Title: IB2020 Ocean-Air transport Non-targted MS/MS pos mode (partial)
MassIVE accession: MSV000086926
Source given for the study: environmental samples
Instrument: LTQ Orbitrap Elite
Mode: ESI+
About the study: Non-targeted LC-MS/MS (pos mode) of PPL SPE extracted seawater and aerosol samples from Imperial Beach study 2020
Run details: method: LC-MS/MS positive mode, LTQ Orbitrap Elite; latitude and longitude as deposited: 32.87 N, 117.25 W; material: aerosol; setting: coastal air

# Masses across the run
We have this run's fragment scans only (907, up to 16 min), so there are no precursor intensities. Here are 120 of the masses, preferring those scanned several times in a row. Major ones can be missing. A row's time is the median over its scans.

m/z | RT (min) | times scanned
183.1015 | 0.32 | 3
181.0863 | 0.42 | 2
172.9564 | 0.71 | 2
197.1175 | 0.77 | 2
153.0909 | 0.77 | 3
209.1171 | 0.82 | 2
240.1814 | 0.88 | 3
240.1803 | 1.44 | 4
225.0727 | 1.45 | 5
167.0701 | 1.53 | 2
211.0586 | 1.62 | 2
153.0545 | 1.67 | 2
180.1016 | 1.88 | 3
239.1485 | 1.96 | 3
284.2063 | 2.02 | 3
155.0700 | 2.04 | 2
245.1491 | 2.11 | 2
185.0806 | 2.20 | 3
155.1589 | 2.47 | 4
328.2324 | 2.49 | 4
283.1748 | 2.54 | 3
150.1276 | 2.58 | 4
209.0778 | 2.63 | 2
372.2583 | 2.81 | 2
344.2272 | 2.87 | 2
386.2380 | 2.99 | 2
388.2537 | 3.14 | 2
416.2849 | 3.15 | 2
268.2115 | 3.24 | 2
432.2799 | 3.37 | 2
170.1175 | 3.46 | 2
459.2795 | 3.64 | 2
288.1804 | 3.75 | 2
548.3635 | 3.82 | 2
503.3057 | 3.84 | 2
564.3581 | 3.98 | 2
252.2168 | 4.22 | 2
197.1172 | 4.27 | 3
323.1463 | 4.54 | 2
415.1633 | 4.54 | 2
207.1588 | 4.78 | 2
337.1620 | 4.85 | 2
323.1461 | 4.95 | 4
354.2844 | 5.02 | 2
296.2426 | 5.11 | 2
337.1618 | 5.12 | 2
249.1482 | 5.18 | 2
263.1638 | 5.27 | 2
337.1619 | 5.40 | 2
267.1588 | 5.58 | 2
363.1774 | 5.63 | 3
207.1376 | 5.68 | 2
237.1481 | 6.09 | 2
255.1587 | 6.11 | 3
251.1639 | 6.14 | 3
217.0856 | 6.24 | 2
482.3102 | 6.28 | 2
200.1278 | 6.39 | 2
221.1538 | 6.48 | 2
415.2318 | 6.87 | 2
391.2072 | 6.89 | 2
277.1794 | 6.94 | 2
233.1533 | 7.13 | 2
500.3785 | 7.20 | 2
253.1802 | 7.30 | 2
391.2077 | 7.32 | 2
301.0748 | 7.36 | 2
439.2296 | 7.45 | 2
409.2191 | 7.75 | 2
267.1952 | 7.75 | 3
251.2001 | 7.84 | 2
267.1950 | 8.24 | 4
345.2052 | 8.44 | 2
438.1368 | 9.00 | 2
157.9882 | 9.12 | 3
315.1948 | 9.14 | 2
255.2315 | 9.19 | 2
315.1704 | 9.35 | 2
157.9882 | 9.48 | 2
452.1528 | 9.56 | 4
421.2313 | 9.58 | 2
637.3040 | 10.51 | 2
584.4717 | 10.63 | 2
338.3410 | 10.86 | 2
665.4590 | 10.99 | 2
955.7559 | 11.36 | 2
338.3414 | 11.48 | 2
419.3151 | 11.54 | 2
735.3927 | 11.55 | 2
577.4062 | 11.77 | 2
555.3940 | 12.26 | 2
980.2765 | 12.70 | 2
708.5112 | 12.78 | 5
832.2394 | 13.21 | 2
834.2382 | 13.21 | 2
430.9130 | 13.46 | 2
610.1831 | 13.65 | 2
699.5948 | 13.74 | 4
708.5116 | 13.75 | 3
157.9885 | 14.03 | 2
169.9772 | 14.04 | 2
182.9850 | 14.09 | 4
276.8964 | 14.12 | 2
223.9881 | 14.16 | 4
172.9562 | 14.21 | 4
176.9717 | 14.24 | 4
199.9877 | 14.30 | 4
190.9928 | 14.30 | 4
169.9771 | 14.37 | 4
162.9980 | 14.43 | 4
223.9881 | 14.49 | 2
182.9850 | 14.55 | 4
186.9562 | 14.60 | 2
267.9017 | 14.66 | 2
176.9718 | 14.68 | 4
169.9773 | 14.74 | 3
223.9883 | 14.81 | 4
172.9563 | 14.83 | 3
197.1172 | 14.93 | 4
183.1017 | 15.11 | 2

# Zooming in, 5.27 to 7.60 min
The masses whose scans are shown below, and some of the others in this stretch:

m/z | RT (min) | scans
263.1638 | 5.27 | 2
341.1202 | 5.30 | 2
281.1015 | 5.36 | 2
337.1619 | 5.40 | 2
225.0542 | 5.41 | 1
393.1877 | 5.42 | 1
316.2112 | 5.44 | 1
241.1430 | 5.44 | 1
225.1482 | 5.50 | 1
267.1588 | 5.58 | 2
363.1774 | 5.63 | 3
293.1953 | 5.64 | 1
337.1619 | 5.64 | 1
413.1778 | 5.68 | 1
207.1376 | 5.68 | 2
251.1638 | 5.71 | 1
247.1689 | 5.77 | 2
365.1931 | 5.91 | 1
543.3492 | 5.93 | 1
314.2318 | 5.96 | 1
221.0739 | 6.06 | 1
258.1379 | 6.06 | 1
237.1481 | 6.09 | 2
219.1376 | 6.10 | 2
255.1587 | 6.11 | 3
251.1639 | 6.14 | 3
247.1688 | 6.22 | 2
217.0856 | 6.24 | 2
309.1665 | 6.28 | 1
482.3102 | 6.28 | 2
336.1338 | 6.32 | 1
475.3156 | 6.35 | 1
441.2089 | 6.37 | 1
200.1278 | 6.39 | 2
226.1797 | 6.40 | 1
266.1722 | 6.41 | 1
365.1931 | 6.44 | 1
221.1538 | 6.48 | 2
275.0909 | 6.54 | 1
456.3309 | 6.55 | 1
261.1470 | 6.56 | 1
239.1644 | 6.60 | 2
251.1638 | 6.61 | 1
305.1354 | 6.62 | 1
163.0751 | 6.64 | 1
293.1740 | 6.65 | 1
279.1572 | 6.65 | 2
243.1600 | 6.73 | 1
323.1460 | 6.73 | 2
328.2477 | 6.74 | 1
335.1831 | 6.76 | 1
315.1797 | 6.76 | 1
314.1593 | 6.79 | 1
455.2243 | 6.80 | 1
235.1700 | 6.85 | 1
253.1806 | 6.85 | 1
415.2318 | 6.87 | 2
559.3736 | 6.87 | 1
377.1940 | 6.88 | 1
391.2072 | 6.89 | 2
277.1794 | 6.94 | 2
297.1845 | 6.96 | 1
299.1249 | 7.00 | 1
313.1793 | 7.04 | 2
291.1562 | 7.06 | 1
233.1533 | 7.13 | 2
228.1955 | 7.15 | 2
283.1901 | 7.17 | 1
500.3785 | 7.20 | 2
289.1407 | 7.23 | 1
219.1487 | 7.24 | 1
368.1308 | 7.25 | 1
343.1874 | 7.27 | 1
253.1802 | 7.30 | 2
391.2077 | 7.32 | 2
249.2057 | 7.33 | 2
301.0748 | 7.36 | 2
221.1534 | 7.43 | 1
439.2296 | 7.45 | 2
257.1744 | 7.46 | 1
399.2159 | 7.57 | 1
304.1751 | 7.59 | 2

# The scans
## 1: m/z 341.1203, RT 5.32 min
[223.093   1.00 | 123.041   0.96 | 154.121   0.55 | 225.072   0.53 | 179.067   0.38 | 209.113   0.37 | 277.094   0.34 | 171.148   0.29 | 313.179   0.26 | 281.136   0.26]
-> Tentative composition C14H22NaO8+.

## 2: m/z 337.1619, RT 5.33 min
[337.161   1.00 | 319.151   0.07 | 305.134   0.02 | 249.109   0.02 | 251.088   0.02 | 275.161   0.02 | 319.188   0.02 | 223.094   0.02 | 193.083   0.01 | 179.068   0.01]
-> Ion C16H26NaO6+, likely [M+Na]+ of C16H26O6; structure open. A better scan would help confirm this. (p = 0.89).
Peak formulas, by exact mass:
- 337.161 C16H26NaO6+ (precursor)
- 319.151 C16H24NaO5+ loss of H2O
- 305.134 C15H22NaO5+ loss of CH4O
- 275.161 C15H24NaO3+ loss of CH2O3
- 251.088 C11H16NaO5+ loss of C5H10O
- 249.109 C12H18NaO4+ loss of C4H8O2
- 223.094 C10H16NaO4+
- 193.083 C9H14NaO3+
- 179.068 C8H12NaO3+

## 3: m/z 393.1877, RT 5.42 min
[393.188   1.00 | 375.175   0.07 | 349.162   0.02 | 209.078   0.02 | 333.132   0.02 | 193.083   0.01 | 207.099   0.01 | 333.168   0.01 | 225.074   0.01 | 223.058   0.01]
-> Tentative composition C19H30NaO7+. (p = 0.66).
Peak formulas, by exact mass:
- 393.188 C19H30NaO7+ (precursor)
- 375.175 C19H28NaO6+ loss of H2O
- 349.162 C17H26NaO6+ loss of C2H4O
- 225.074 C11H13O5+
- 209.078 C9H14NaO4+
- 207.099 C10H16NaO3+
- 193.083 C9H14NaO3+
Ranked candidates for C19H30O7 [M+Na]+:
- COC(=O)C1CC2OC(=O)CCC2(C)OC1C1OC(C)(O)CCCC1C, p=14%
- something else, p=86%

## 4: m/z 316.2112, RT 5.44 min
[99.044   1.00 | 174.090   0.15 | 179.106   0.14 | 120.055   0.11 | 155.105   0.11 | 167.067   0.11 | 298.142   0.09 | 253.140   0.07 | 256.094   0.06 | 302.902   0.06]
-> Tentative composition C16H30NO5+. (p = 0.83).
Peak formulas, by exact mass:
- 155.105 C9H15O2+
- 99.044 C5H7O2+

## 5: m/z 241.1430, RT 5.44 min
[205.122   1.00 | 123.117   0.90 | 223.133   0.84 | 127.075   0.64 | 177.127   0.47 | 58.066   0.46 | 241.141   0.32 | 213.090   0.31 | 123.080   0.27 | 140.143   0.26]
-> Ion C13H21O4+, likely [M+H]+ of C13H20O4; structure open. (p = 0.76).
Peak formulas, by exact mass:
- 241.141 C13H21O4+ (precursor)
- 223.133 C13H19O3+ loss of H2O
- 205.122 C13H17O2+ loss of 2 H2O
- 177.127 C12H17O+ loss of CH2O2 + H2O
- 127.075 C7H11O2+
- 123.117 C9H15+
- 123.080 C8H11O+

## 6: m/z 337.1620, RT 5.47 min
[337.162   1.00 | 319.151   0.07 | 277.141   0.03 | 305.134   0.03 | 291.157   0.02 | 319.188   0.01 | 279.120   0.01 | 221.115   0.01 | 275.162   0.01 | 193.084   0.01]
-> Precursor loses H2O to 319.151, CH2O2 to 291.157, C2H4O2 to 277.141. Formula candidates: C16H26NaO6+, score 0.20. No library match.

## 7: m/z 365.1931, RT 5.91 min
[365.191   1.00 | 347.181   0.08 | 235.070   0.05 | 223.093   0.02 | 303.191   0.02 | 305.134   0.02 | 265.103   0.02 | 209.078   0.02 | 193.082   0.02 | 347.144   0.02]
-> Tentative composition C18H30NaO6+. (p = 0.77).
Peak formulas, by exact mass:
- 365.191 C18H30NaO6+ (precursor)
- 347.181 C18H28NaO5+ loss of H2O
- 305.134 C15H22NaO5+ loss of C3H8O
- 303.191 C17H28NaO3+ loss of CH2O3
- 265.103 C12H18NaO5+
- 223.093 C10H16NaO4+
- 209.078 C9H14NaO4+
- 193.082 C9H14NaO3+

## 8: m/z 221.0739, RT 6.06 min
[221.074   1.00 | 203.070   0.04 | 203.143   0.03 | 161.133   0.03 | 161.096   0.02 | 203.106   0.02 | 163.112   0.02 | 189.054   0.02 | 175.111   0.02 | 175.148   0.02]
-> No confident formula. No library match.

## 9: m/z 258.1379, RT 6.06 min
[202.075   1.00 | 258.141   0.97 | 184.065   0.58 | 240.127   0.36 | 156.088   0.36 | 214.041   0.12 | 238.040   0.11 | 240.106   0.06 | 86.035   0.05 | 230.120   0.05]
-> Precursor loses H2O to 240.127, C4H8 to 202.075. No confident formula. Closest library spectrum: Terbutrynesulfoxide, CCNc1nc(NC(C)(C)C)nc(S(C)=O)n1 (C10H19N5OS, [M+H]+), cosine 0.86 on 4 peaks; too weak to name it.

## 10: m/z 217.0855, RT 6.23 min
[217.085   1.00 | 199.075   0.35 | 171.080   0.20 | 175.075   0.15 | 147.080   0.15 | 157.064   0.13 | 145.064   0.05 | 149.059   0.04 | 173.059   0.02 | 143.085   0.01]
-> The ion is C13H13O3+. (p = 1.00).
Peak formulas, by exact mass:
- 217.085 C13H13O3+ (precursor)
- 199.075 C13H11O2+ loss of H2O
- 175.075 C11H11O2+ loss of C2H2O
- 173.059 C11H9O2+ loss of C2H4O
- 171.080 C12H11O+ loss of CH2O2
- 157.064 C11H9O+ loss of C2H4O2
- 149.059 C9H9O2+ loss of C4H4O
- 147.080 C10H11O+ loss of C3H2O2
- 145.064 C10H9O+ loss of C3H4O2

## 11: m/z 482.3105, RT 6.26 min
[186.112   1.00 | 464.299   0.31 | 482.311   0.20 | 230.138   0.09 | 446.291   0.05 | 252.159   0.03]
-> The ion is C26H44NO7+. (p = 0.99).
Peak formulas, by exact mass:
- 482.311 C26H44NO7+ (precursor)
- 464.299 C26H42NO6+ loss of H2O
- 446.291 C26H40NO5+ loss of 2 H2O
- 230.138 C11H20NO4+
- 186.112 C9H16NO3+

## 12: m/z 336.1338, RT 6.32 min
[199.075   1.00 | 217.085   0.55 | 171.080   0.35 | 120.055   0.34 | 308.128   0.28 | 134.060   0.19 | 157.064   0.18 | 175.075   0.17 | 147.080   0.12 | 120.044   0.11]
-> Ion C19H18N3O3+, likely [M+H]+ of C19H17N3O3; structure open. (p = 0.79).
Peak formulas, by exact mass:
- 217.085 C13H13O3+
- 199.075 C13H11O2+
- 175.075 C11H11O2+
- 171.080 C12H11O+
- 157.064 C11H9O+
- 147.080 C10H11O+
- 134.060 C8H8NO+
- 120.055 C6H6N3+
- 120.044 C7H6NO+

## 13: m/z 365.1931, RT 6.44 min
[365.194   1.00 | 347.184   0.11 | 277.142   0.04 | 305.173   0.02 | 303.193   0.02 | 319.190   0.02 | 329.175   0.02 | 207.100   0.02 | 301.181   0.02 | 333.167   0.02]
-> The ion is C18H30NaO6+. A better scan would help confirm this.

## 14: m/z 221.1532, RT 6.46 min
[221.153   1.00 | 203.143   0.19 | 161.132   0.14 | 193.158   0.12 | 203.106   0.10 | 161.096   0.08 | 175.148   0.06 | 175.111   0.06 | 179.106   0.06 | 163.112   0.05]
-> The ion is C14H21O2+. (p = 1.00).
Peak formulas, by exact mass:
- 221.153 C14H21O2+ (precursor)
- 203.143 C14H19O+ loss of H2O
- 193.158 C13H21O+ loss of CO
- 179.106 C11H15O2+ loss of C3H6
- 175.148 C13H19+ loss of CH2O2
- 175.111 C12H15O+ loss of C2H6O
- 163.112 C11H15O+ loss of C3H6O
- 161.132 C12H17+ loss of C2H4O2
- 161.096 C11H13O+ loss of C3H8O

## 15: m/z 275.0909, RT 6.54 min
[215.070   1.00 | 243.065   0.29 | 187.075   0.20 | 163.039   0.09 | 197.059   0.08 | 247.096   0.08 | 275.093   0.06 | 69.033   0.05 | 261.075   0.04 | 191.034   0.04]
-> The ion is C15H15O5+. (p = 1.00).
Peak formulas, by exact mass:
- 275.093 C15H15O5+ (precursor)
- 261.075 C14H13O5+ loss of CH2
- 247.096 C14H15O4+ loss of CO
- 243.065 C14H11O4+ loss of CH4O
- 215.070 C13H11O3+ loss of C2H4O2
- 197.059 C13H9O2+ loss of C2H6O3
- 187.075 C12H11O2+ loss of C3H4O3
- 163.039 C9H7O3+
- 69.033 C4H5O+

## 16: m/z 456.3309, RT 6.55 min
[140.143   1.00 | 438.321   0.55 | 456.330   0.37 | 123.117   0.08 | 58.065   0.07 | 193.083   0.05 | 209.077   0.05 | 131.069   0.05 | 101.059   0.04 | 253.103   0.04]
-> Ion C25H46NO6+, likely [M+H]+ of C25H45NO6; structure open. (p = 0.90). Class: Fatty Acyls.
Peak formulas, by exact mass:
- 456.330 C25H46NO6+ (precursor)
- 438.321 C25H44NO5+ loss of H2O
- 140.143 C9H18N+
- 131.069 C6H11O3+
- 123.117 C9H15+
- 58.065 C3H8N+

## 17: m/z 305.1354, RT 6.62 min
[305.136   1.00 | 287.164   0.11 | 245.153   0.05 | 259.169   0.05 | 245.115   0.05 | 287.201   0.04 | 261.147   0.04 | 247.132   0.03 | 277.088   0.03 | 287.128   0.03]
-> Tentative composition C15H22NaO5+.

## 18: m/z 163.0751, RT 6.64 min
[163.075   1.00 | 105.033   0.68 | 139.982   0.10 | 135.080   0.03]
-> The ion is C10H11O2+. (p = 1.00).
Peak formulas, by exact mass:
- 163.075 C10H11O2+ (precursor)
- 135.080 C9H11O+ loss of CO
- 105.033 C7H5O+ loss of C3H6O

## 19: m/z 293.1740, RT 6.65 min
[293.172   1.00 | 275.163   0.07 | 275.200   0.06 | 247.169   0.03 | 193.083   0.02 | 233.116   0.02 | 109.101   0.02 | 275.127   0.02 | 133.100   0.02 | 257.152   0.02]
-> Precursor loses H2O to 275.163, 2 H2O to 257.152, CH2O2 to 247.169. By mass alone: 133.100 C10H13+, 109.101 C8H13+. No confident formula. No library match.

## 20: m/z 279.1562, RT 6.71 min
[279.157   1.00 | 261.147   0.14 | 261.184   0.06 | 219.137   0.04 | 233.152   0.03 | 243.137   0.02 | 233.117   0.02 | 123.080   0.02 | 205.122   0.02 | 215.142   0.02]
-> By mass alone: 123.080 C8H11O+. No confident formula. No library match.

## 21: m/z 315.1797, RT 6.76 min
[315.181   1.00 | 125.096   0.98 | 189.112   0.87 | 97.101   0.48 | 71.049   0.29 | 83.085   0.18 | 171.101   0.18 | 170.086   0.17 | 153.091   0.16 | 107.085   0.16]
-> Formula candidates: C16H27O6+, score 0.60. If right, neutral C16H26O6, [M+H]+. Assuming C16H27O6+: fragment formulas: 189.112 C9H17O4+, 171.101 C9H15O3+, 153.091 C9H13O2+, 125.096 C8H13O+, 107.085 C8H11+, 97.101 C7H13+, 83.085 C6H11+, 71.049 C4H7O+. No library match.

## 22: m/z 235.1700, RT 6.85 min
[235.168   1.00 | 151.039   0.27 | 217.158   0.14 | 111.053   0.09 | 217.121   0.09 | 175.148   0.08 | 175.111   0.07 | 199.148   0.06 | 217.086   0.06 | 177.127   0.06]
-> Ion C15H23O2+, likely [M+H]+ of C15H22O2; structure open. (p = 0.71).
Peak formulas, by exact mass:
- 235.168 C15H23O2+ (precursor)
- 217.158 C15H21O+ loss of H2O
- 199.148 C15H19+ loss of 2 H2O
- 177.127 C12H17O+ loss of C3H6O
- 175.148 C13H19+ loss of C2H4O2
- 175.111 C12H15O+ loss of C3H8O
Ranked candidates for C15H22O2 [M+H]+:
- Valerenic acid, CC(=CC1CCC(C)C2CCC(C)=C12)C(=O)O, p=47%
- CC1CCC2C(C(=O)O)=CC3CC(C)(C)CC132, p=4%
- something else, p=49%

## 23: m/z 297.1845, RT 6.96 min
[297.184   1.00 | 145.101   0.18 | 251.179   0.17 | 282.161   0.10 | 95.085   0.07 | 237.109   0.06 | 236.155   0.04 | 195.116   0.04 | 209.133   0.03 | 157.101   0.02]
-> The ion is C20H25O2+. (p = 1.00). Class: Prenol lipids.
Peak formulas, by exact mass:
- 297.184 C20H25O2+ (precursor)
- 282.161 C19H22O2+•
- 251.179 C19H23+ loss of CH2O2
- 236.155 C18H20+•
- 209.133 C16H17+ loss of C4H8O2
- 195.116 C15H15+
- 157.101 C12H13+
- 145.101 C11H13+
- 95.085 C7H11+

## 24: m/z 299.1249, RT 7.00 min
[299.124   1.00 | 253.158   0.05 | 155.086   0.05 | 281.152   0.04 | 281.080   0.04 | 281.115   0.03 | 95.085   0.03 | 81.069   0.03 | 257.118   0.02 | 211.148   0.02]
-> Tentative composition C16H20NaO4+.

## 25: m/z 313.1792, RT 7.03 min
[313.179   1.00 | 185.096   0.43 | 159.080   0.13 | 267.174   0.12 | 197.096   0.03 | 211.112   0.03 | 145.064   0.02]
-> The ion is C20H25O3+. (p = 1.00). Class: Prenol lipids.
Peak formulas, by exact mass:
- 313.179 C20H25O3+ (precursor)
- 267.174 C19H23O+ loss of CH2O2
- 211.112 C15H15O+
- 197.096 C14H13O+
- 185.096 C13H13O+
- 159.080 C11H11O+

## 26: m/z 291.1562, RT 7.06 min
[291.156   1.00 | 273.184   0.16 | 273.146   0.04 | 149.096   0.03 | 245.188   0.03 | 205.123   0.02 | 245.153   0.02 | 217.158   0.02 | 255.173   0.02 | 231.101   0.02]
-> Precursor loses H2O to 273.146. By mass alone: 149.096 C10H13O+. No confident formula. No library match.

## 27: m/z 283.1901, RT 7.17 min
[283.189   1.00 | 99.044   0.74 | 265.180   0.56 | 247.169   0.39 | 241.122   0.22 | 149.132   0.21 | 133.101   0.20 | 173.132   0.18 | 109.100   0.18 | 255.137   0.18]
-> Ion C16H27O4+, likely [M+H]+ of C16H26O4; structure open. (p = 0.77).
Peak formulas, by exact mass:
- 283.189 C16H27O4+ (precursor)
- 265.180 C16H25O3+ loss of H2O
- 247.169 C16H23O2+ loss of 2 H2O
- 173.132 C13H17+
- 149.132 C11H17+
- 133.101 C10H13+
- 109.100 C8H13+
- 99.044 C5H7O2+

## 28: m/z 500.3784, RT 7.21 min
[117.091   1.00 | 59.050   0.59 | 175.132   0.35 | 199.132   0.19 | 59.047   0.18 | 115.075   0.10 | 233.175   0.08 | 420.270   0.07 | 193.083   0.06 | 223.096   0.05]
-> Tentatively PPG (8), CC(O)COC(C)COC(C)COC(C)COC(C)COC(C)COC(C)COC(C)CO (C24H50O9, [M+NH4]+). A better scan would help confirm this. (p = 0.59).
Peak formulas, by exact mass:
- 223.096 C12H15O4+
- 199.132 C11H19O3+
- 175.132 C9H19O3+
- 117.091 C6H13O2+
- 115.075 C6H11O2+
- 59.050 C3H7O+
Ranked candidates for C24H50O9 [M+NH4]+:
- PPG (8), CC(O)COC(C)COC(C)COC(C)COC(C)COC(C)COC(C)COC(C)CO, p=59%
- CC(O)COC(C)COC(C)COC(C)COCC(C)OCC(C)OCC(C)OCC(C)O, p=4%
- something else, p=37%

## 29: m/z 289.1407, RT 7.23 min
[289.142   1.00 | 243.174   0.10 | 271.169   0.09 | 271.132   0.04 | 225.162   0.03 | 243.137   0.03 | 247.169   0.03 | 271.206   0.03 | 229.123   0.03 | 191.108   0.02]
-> Tentative composition C15H22NaO4+. The call may need more than this one scan.

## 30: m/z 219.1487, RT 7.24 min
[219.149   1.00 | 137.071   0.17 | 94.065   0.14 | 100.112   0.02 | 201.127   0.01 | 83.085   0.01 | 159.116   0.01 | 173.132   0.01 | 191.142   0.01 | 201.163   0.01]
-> [M+H]+ of C13H18N2O, probably 1-cyclohexyl-3-phenylurea, O=C(Nc1ccccc1)NC1CCCCC1. (p = 0.76).
Peak formulas, by exact mass:
- 219.149 C13H19N2O+ (precursor)
- 159.116 C12H15+ loss of CH4N2O
- 137.071 C7H9N2O+ loss of C6H10
- 100.112 C6H14N+
- 94.065 C6H8N+
- 83.085 C6H11+
Ranked candidates for C13H18N2O [M+H]+:
- 1-cyclohexyl-3-phenylurea, O=C(Nc1ccccc1)NC1CCCCC1, p=76%
- something else, p=24%

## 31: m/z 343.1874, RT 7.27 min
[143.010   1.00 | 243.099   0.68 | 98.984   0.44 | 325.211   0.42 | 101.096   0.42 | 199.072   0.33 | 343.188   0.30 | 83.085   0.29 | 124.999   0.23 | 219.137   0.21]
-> Tentatively bis(2-butoxyethyl) 2-hydroxyethyl phosphate, CCCCOCCOP(=O)(OCCO)OCCOCCCC (C14H31O7P, [M+H]+). (p = 0.60). Class: Organic phosphoric acids and derivatives.
Peak formulas, by exact mass:
- 343.188 C14H32O7P+ (precursor)
- 243.099 C8H20O6P+
- 199.072 C6H16O5P+
- 143.010 C2H8O5P+
- 124.999 C2H6O4P+
- 101.096 C6H13O+
- 98.984 H4O4P+
- 83.085 C6H11+
Ranked candidates for C14H31O7P [M+H]+:
- bis(2-butoxyethyl) 2-hydroxyethyl phosphate, CCCCOCCOP(=O)(OCCO)OCCOCCCC, p=60%
- CCCCOCCOCCOP(=O)(O)OCCOCCCC (in silico), p=5%
- something else, p=35%

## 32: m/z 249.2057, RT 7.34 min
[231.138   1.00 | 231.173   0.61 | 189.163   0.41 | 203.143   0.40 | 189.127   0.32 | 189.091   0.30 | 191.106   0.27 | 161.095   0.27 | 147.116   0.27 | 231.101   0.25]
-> Tentative composition C13H29O4+. The call may need more than this one scan.

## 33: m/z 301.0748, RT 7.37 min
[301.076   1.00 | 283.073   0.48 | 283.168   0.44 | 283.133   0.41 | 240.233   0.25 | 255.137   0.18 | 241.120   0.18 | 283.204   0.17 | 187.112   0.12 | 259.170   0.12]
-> No confident formula. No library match.

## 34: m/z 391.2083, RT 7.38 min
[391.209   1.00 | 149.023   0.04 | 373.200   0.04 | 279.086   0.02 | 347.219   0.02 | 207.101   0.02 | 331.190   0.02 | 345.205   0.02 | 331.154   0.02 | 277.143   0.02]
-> Tentative composition C20H32NaO6+. (p = 0.81).
Peak formulas, by exact mass:
- 391.209 C20H32NaO6+ (precursor)
- 347.219 C19H32NaO4+ loss of CO2
- 331.190 C20H27O4+
- 277.143 C16H21O4+
- 207.101 C12H15O3+
- 149.023 C8H5O3+

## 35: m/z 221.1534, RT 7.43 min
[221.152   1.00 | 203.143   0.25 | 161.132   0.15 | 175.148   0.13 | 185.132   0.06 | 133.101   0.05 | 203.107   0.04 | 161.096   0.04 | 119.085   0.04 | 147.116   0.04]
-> The ion is C14H21O2+. (p = 1.00).
Peak formulas, by exact mass:
- 221.152 C14H21O2+ (precursor)
- 203.143 C14H19O+ loss of H2O
- 185.132 C14H17+ loss of 2 H2O
- 175.148 C13H19+ loss of CH2O2
- 161.132 C12H17+ loss of C2H4O2
- 161.096 C11H13O+ loss of C3H8O
- 147.116 C11H15+ loss of C3H6O2
- 133.101 C10H13+ loss of C4H8O2
- 119.085 C9H11+

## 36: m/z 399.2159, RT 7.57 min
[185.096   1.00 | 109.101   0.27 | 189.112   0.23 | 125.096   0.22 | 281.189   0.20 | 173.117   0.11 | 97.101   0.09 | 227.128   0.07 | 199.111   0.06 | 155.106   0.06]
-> The ion is C24H31O5+. (p = 0.97).
Peak formulas, by exact mass:
- 281.189 C20H25O+
- 227.128 C12H19O4+
- 199.111 C14H15O+
- 189.112 C9H17O4+
- 185.096 C13H13O+
- 173.117 C9H17O3+
- 155.106 C9H15O2+
- 125.096 C8H13O+
- 109.101 C8H13+
- 97.101 C7H13+

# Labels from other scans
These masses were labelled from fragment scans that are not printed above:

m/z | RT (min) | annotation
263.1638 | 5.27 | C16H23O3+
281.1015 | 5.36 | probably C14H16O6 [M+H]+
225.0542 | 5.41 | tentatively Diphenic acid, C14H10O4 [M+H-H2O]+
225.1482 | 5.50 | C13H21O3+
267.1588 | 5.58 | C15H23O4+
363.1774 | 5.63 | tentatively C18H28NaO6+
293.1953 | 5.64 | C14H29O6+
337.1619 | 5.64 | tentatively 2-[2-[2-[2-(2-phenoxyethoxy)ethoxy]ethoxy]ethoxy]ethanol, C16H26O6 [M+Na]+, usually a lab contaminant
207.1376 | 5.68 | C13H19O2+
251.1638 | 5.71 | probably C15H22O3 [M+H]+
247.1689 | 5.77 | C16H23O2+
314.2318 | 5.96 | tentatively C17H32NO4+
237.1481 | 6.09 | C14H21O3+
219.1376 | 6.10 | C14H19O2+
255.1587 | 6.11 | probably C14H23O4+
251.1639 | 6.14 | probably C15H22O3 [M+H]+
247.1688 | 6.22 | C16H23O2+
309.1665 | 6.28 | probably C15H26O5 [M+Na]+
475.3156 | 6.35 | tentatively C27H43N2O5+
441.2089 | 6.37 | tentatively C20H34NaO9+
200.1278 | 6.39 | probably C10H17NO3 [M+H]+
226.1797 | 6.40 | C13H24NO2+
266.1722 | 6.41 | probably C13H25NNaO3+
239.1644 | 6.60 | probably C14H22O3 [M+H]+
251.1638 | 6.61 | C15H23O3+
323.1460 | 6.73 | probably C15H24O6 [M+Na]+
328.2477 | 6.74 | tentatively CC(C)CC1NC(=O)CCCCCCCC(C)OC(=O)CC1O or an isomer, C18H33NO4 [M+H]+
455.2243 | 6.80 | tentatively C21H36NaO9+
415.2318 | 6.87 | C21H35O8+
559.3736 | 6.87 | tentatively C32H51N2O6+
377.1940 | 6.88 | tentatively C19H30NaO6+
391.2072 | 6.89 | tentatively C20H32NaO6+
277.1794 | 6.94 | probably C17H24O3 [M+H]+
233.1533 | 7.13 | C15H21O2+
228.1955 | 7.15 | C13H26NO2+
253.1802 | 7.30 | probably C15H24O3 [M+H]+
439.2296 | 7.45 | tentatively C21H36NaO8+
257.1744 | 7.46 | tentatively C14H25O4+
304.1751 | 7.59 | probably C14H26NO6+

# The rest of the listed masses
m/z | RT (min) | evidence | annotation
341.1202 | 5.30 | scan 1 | tentatively C14H22NaO8+
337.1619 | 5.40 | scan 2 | probably C16H26O6 [M+Na]+
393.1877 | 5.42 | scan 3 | tentatively C19H30NaO7+
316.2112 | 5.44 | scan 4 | tentatively C16H30NO5+
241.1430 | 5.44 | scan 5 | probably C13H20O4 [M+H]+
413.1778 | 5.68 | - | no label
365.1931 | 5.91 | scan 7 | tentatively C18H30NaO6+
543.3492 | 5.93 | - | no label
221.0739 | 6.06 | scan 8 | no label
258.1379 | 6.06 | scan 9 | no label
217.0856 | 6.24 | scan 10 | C13H13O3+
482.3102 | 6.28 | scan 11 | C26H44NO7+
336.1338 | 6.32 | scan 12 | probably C19H17N3O3 [M+H]+
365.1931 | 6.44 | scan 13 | probably C18H30NaO6+
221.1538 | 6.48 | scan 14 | C14H21O2+
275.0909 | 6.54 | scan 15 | C15H15O5+
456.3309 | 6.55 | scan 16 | probably C25H45NO6 [M+H]+
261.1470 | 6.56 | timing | probably [M+Na]+ of the molecule that gives 239.1644 (C14H22O3)
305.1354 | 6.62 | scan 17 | tentatively C15H22NaO5+
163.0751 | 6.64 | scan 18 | C10H11O2+
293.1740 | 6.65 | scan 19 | no label
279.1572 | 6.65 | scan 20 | no label
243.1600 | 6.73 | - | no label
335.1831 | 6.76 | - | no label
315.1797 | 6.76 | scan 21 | no label
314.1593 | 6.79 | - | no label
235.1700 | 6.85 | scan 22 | probably C15H22O2 [M+H]+
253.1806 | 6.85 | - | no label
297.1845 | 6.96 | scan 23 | C20H25O2+
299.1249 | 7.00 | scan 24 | tentatively C16H20NaO4+
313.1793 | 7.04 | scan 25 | C20H25O3+
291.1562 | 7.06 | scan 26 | no label
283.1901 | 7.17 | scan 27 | probably C16H26O4 [M+H]+
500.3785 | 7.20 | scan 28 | tentatively PPG (8), C24H50O9 [M+NH4]+, usually a lab contaminant
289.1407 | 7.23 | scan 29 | tentatively C15H22NaO4+
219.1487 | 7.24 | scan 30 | likely 1-cyclohexyl-3-phenylurea, C13H18N2O [M+H]+
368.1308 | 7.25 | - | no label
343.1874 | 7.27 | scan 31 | tentatively bis(2-butoxyethyl) 2-hydroxyethyl phosphate, C14H31O7P [M+H]+, usually a lab contaminant
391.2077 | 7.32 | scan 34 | tentatively C20H32NaO6+
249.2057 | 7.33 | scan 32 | tentatively C13H29O4+
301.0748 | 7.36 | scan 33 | no label
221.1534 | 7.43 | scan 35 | C14H21O2+
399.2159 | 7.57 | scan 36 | C24H31O5+

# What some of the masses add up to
- At 6.60 min, 2 masses probably come from one molecule, C14H22O3: 239.1644 [M+H]+ and 261.1470 [M+Na]+.